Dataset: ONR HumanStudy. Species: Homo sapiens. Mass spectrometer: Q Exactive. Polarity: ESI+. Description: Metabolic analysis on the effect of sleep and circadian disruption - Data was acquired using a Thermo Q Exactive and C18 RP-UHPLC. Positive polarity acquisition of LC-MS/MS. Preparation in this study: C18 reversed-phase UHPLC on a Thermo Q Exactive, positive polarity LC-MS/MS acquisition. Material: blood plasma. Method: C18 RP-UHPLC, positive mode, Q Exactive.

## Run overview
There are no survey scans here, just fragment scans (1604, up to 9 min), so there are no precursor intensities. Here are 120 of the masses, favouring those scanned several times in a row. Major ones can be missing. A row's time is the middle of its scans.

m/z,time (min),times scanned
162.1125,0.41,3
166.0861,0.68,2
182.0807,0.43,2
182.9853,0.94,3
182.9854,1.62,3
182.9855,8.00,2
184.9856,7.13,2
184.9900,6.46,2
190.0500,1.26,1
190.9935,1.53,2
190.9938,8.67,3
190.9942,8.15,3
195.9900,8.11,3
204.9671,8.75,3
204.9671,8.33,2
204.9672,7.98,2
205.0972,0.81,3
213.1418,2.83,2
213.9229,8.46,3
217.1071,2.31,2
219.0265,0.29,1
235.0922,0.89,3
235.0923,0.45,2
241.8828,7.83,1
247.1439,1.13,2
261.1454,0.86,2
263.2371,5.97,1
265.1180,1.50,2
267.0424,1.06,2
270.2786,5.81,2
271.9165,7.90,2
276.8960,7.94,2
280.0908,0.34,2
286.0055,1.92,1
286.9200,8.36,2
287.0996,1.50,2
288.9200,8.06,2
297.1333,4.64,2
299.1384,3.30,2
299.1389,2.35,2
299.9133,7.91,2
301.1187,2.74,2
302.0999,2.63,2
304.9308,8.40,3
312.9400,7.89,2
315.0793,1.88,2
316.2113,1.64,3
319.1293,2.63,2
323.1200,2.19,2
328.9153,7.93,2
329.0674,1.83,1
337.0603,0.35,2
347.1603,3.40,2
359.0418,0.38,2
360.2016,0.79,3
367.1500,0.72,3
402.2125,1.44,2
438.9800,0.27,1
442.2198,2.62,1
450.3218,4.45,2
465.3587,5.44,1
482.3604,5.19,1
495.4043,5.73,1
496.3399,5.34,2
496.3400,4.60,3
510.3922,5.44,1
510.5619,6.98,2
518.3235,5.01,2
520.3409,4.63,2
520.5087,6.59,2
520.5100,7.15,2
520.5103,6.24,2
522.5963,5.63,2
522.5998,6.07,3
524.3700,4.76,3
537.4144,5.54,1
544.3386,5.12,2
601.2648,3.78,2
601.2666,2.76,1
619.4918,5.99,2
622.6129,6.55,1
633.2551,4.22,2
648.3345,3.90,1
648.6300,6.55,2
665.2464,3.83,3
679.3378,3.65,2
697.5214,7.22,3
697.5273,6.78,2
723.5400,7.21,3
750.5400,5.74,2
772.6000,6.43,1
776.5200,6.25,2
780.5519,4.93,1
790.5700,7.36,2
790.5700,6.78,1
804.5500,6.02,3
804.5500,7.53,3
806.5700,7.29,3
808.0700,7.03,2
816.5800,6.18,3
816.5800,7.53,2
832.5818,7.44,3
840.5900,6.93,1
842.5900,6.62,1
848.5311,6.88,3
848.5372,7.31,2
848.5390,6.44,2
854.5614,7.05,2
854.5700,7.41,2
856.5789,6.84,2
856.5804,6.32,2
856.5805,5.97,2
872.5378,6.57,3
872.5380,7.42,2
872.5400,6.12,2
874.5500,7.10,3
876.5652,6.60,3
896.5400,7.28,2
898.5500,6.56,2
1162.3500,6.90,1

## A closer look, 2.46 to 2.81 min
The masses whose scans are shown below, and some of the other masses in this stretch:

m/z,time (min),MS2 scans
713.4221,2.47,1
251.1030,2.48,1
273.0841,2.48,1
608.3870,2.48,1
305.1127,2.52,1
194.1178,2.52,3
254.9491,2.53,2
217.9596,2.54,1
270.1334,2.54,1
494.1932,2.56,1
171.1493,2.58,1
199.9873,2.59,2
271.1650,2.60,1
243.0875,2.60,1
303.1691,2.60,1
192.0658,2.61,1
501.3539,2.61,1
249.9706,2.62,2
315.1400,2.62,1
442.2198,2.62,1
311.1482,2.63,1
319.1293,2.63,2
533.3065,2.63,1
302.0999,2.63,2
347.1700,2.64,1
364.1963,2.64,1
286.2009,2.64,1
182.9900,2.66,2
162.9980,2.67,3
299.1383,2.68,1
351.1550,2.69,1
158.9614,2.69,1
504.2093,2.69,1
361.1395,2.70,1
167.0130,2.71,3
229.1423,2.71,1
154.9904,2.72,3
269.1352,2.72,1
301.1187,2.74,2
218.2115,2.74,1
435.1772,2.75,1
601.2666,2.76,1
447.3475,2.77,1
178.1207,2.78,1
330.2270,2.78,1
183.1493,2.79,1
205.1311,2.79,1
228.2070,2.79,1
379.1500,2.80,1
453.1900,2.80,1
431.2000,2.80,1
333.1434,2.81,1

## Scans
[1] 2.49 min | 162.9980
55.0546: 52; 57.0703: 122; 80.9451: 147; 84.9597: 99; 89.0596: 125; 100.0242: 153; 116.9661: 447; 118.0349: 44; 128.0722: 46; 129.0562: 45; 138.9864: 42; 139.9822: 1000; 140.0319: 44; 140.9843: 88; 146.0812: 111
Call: Reads as inorganic or metal-containing ion. A better scan would help confirm this.

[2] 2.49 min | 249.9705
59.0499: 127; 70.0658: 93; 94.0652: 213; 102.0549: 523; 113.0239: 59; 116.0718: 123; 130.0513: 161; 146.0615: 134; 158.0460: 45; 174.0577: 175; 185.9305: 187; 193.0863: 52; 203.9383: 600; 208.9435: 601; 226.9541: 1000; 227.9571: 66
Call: Likely iron adduct ion: FeC5H10N2O4S+.

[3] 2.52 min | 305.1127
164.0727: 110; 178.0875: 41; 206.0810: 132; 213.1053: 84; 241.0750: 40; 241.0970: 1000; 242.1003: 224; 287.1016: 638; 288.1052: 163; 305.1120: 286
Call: C15H17N2O5+; most likely C15H16N2O5 as [M+H]+. No structure assigned.
Assigned peaks:
206.0810 = C11H12NO3+
241.0970 = C14H13N2O2+
287.1016 = C15H15N2O4+
305.1120 = C15H17N2O5+ (precursor)

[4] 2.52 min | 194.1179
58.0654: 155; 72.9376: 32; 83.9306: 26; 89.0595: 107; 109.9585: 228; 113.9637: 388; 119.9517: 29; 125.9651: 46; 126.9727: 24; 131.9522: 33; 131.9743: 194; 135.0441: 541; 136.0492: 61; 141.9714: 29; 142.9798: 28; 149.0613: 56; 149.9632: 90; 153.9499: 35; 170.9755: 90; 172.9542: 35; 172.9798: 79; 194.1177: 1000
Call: Best ion formula, uncertain: C11H16NO2+.

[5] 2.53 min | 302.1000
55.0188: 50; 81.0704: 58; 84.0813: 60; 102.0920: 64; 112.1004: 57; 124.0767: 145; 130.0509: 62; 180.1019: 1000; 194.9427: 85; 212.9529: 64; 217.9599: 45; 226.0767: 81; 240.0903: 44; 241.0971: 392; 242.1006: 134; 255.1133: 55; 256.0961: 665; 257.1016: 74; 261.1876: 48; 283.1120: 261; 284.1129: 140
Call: Small ions: 102.0920 C5H12NO+, 84.0813 C5H10N+, 81.0704 C6H9+. No confident formula. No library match.

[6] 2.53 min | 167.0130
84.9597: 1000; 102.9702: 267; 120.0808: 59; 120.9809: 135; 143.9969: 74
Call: Reads as inorganic or metal-containing ion.

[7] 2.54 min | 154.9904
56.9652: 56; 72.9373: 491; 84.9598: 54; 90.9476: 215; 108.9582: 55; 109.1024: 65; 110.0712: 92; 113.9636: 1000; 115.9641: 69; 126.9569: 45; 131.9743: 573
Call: Reads as inorganic or metal-containing ion.

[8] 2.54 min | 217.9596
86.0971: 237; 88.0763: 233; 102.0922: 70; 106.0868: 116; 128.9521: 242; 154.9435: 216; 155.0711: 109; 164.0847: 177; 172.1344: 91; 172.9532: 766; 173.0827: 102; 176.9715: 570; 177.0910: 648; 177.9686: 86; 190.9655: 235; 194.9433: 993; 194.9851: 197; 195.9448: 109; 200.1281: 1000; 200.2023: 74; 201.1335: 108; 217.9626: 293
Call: Reads as inorganic or metal-containing ion.

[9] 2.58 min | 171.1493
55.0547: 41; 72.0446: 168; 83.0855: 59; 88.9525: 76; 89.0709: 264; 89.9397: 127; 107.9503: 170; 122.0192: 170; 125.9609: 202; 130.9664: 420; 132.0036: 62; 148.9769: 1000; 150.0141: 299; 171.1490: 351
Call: Best ion formula, uncertain: C9H19N2O+. A better scan would help confirm this. Some main peaks are unassigned, so the spectrum may be mixed.

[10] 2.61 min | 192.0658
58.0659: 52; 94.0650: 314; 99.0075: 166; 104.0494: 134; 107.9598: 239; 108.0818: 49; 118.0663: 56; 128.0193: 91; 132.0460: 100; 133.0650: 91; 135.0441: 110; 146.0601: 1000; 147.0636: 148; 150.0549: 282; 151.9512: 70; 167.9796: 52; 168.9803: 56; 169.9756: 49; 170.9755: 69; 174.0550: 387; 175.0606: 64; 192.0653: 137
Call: C10H10NO3+; most likely C10H9NO3 as [M+H]+. No structure assigned.
Assigned peaks:
94.0650 = C6H8N+
99.0075 = C4H3O3+
104.0494 = C7H6N+
133.0650 = C9H9O+
135.0441 = C8H7O2+
146.0601 = C9H8NO+
150.0549 = C8H8NO2+
174.0550 = C10H8NO2+
192.0653 = C10H10NO3+ (precursor)

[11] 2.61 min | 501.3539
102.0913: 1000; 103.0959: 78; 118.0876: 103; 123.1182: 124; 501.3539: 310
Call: Formula candidates: C26H49N2O7+ 0.15. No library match.

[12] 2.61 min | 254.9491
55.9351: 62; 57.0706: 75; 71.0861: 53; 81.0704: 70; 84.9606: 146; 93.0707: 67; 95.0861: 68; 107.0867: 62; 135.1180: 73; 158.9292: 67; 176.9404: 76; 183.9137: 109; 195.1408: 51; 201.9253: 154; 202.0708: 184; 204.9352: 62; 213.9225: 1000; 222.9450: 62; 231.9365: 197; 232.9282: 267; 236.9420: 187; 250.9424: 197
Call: Reads as inorganic or metal-containing ion.

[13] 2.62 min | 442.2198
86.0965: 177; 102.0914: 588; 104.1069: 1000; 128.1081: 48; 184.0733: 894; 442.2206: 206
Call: Tentatively the lipid LPC 10:1;O2 (C18H36NO9P, [M+H]+).
Assigned peaks:
86.0965 = C5H12N+
102.0914 = C5H12NO+
104.1069 = C5H14NO+
184.0733 = C5H15NO4P+
442.2206 = C18H37NO9P+ (precursor)

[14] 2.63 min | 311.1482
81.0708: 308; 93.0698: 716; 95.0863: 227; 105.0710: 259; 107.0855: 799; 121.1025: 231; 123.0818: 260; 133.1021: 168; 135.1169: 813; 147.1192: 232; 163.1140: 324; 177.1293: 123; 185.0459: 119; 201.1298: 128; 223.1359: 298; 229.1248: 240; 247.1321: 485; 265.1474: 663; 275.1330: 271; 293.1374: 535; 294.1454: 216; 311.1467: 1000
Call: Neutral losses: H2O to 293.1374, CH2O2 + H2O to 247.1321, C6H8O6 to 135.1169. Formula candidates: C16H23O6+ 0.91. The first would be C16H22O6 as [M+H]+. If C16H23O6+: assigned ions: 293.1374 C16H21O5+, 247.1321 C15H19O3+, 135.1169 C10H15+, 133.1021 C10H13+, 107.0855 C8H11+, 95.0863 C7H11+, 93.0698 C7H9+, 81.0708 C6H9+. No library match.

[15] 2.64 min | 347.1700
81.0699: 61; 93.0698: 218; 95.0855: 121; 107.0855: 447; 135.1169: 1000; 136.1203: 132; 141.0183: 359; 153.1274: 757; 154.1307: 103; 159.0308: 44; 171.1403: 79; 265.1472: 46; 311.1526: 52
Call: C16H27O8+; most likely C16H26O8 as [M+H]+. No structure assigned.
Assigned peaks:
81.0699 = C6H9+
93.0698 = C7H9+
95.0855 = C7H11+
107.0855 = C8H11+
135.1169 = C10H15+
141.0183 = C6H5O4+
153.1274 = C10H17O+

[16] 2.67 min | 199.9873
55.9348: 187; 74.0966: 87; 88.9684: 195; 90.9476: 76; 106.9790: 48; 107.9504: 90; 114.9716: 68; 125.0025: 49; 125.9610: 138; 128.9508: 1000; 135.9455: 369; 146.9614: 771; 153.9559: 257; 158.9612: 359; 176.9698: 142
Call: Reads as inorganic or metal-containing ion.

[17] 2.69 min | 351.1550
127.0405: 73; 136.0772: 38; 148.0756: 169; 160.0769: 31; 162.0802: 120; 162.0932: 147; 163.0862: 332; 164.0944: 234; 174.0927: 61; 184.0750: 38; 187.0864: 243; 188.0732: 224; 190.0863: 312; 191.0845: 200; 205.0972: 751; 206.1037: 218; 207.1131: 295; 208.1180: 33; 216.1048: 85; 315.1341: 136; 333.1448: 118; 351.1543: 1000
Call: Neutral losses: H2O to 333.1448, 2 H2O to 315.1341, C6H10O4 to 205.0972, C8H13NO5 to 148.0756. No confident formula. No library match.

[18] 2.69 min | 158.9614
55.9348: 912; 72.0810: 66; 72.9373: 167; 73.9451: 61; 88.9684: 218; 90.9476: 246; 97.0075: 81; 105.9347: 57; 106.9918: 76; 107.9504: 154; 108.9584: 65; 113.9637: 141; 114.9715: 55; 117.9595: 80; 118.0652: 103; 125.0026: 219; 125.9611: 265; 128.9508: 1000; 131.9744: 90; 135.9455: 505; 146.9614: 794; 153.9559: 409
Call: Reads as salt cluster ion.

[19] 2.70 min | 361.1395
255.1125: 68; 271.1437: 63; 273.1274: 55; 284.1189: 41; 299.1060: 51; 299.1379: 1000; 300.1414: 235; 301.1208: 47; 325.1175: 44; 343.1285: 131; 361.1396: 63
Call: C18H21N2O6+; most likely C18H20N2O6 as [M+H]+. No structure assigned. A better scan would help confirm this.
Assigned peaks:
255.1125 = C15H15N2O2+
271.1437 = C16H19N2O2+
299.1379 = C17H19N2O3+
325.1175 = C18H17N2O4+
343.1285 = C18H19N2O5+
361.1396 = C18H21N2O6+ (precursor)
Possible structures for C18H20N2O6 [M+H]+ (probability):
CC1=C(CCC(=O)O)C(=Cc2[nH]c(C=O)c(C)c2CCC(=O)O)NC1=O (in silico) (0.07)
Cc1c(-c2[nH]c(C=O)c(CCC(=O)O)c2C)[nH]c(C=O)c1CCC(=O)O (in silico) (0.03)
Cc1c(C=O)[nH]c(-c2[nH]c(C=O)c(C)c2CCC(=O)O)c1CCC(=O)O (in silico) (0.03)
not listed (0.87)

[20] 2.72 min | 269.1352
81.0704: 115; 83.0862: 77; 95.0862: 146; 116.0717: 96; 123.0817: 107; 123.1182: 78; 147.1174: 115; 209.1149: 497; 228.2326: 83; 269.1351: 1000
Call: Best ion formula, uncertain: C12H22NaO5+.
Assigned peaks:
81.0704 = C6H9+
83.0862 = C6H11+
95.0862 = C7H11+
147.1174 = C11H15+
209.1149 = C10H18NaO3+
269.1351 = C12H22NaO5+ (precursor)

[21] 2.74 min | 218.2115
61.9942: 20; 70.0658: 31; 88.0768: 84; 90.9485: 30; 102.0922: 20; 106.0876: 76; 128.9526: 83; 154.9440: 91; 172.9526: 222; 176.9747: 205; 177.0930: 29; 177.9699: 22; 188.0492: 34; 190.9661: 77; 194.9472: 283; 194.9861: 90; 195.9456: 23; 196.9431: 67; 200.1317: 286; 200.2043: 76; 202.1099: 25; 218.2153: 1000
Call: Small ions: 102.0922 C5H12NO+. No confident formula. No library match.

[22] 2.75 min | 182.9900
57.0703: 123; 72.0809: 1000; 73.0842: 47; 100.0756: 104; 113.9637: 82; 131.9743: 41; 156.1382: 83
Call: Reads as inorganic or metal-containing ion. A better scan would help confirm this.

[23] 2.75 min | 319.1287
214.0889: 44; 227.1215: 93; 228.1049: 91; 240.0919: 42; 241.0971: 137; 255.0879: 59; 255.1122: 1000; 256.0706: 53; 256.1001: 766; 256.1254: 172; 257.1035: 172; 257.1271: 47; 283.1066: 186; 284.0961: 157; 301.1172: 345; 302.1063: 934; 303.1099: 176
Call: Ion formula C16H19N2O5+; adduct and structure open. A better scan would help confirm this.

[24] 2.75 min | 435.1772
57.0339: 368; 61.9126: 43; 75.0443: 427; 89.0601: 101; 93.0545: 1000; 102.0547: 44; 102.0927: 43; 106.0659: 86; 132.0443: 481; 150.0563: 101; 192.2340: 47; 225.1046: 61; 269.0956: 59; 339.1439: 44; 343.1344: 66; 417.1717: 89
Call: Best ion formula, uncertain: C21H27N2O8+.
Assigned peaks:
57.0339 = C3H5O+
75.0443 = C3H7O2+
89.0601 = C4H9O2+
93.0545 = C3H9O3+
102.0547 = C4H8NO2+
106.0659 = C7H8N+
132.0443 = C8H6NO+
269.0956 = C20H13O+
339.1439 = C17H23O7+
Possible structures for C21H26N2O8 [M+H]+ (probability):
O=C(Nc1ccc(Cc2ccc(NC(=O)OCC(O)CO)cc2)cc1)OCC(O)CO (in silico) (0.18)
not listed (0.82)

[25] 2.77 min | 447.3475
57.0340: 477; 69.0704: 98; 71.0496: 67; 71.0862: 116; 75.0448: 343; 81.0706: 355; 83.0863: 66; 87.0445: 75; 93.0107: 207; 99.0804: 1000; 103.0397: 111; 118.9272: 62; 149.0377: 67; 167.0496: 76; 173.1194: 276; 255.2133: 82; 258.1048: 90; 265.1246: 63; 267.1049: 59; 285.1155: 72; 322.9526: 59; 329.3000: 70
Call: Best ion formula, uncertain: C28H47O4+.
Assigned peaks:
57.0340 = C3H5O+
69.0704 = C5H9+
71.0496 = C4H7O+
71.0862 = C5H11+
75.0448 = C3H7O2+
81.0706 = C6H9+
83.0863 = C6H11+
87.0445 = C4H7O2+
99.0804 = C6H11O+
103.0397 = C4H7O3+
167.0496 = C12H7O+
Possible structures for C28H46O4 [M+H]+ (probability):
CC(C)C1C2CC(C1C(C)C)C1C3CC(CC3C(O)OCC3COC4(CCCCC4)O3)C21 (0.05)
[4-decyl-2-(4-methylpentanoyloxy)phenyl] 4-methylpentanoate, CCCCCCCCCCc1ccc(OC(=O)CCC(C)C)c(OC(=O)CCC(C)C)c1 (0.04)
[3-decyl-2-(4-methylpentanoyloxy)phenyl] 4-methylpentanoate, CCCCCCCCCCc1cccc(OC(=O)CCC(C)C)c1OC(=O)CCC(C)C (0.03)
not listed (0.88)

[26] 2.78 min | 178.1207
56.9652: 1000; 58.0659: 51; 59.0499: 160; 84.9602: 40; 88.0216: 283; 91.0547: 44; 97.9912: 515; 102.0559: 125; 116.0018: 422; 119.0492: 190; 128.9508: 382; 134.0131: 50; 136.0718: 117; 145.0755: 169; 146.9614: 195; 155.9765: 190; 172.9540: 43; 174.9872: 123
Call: Ion formula C9H17NNaO+; adduct and structure open. This ion alone may not settle the call. Some main peaks are unassigned, so the spectrum may be mixed.

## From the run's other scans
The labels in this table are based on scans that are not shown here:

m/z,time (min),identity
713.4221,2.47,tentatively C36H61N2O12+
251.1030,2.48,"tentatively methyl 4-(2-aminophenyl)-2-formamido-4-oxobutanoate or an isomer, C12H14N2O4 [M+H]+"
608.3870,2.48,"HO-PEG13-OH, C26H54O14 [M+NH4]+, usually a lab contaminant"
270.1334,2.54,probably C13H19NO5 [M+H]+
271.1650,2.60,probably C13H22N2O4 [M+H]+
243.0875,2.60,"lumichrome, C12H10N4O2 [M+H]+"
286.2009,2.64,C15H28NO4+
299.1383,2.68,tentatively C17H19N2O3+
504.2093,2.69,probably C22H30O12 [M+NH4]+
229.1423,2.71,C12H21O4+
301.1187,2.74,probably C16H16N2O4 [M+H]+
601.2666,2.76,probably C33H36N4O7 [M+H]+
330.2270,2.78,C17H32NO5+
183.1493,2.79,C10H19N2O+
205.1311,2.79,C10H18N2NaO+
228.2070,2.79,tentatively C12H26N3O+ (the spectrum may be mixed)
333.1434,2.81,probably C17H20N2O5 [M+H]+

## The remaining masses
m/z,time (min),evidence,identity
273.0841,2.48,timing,probably [M+Na]+ of the molecule that gives 251.1030 (C12H14N2O4)
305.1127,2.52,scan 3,probably C15H16N2O5 [M+H]+
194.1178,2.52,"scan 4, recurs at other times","tentatively C11H16NO2+ (perhaps background, or a peak's tail)"
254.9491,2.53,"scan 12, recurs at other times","probably an inorganic or metal-containing ion (perhaps background, or a peak's tail)"
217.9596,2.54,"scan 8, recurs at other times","probably an inorganic or metal-containing ion (perhaps background, or a peak's tail)"
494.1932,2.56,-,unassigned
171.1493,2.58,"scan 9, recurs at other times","tentatively C9H19N2O+ (the spectrum may be mixed) (perhaps background, or a peak's tail)"
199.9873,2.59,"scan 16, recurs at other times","probably an inorganic or metal-containing ion (perhaps background, or a peak's tail)"
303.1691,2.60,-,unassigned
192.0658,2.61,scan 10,probably C10H9NO3 [M+H]+
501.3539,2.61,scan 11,unassigned
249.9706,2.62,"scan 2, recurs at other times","probably an iron adduct ion (perhaps background, or a peak's tail)"
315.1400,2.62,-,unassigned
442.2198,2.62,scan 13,"tentatively LPC 10:1;O2, C18H36NO9P [M+H]+"
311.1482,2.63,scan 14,unassigned
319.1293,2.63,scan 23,probably C16H19N2O5+
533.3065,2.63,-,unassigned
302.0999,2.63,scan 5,unassigned
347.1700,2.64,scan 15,probably C16H26O8 [M+H]+
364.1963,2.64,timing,probably [M+NH4]+ of the molecule that gives 347.1700 (C16H26O8)
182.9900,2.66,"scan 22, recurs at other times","probably an inorganic or metal-containing ion (perhaps background, or a peak's tail)"
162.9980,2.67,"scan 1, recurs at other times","probably an inorganic or metal-containing ion (perhaps background, or a peak's tail)"
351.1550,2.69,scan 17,unassigned
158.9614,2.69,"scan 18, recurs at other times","probably a salt cluster ion (perhaps background, or a peak's tail)"
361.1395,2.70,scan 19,probably C18H20N2O6 [M+H]+
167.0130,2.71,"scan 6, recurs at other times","probably an inorganic or metal-containing ion (perhaps background, or a peak's tail)"
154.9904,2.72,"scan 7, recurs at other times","probably an inorganic or metal-containing ion (perhaps background, or a peak's tail)"
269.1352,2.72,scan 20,tentatively C12H22NaO5+
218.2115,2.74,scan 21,unassigned
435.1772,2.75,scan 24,tentatively C21H27N2O8+
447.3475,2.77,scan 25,tentatively C28H47O4+
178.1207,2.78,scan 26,probably C9H17NNaO+ (the spectrum may be mixed)
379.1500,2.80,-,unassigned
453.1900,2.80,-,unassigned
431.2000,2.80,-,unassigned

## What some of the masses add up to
- At 2.48 min, 2 masses probably come from one molecule, tentatively methyl 4-(2-aminophenyl)-2-formamido-4-oxobutanoate or an isomer (C12H14N2O4): 251.1030 [M+H]+ and 273.0841 [M+Na]+.
- At 2.64 min, 2 masses probably come from one molecule, C16H26O8: 347.1700 [M+H]+ and 364.1963 [M+NH4]+.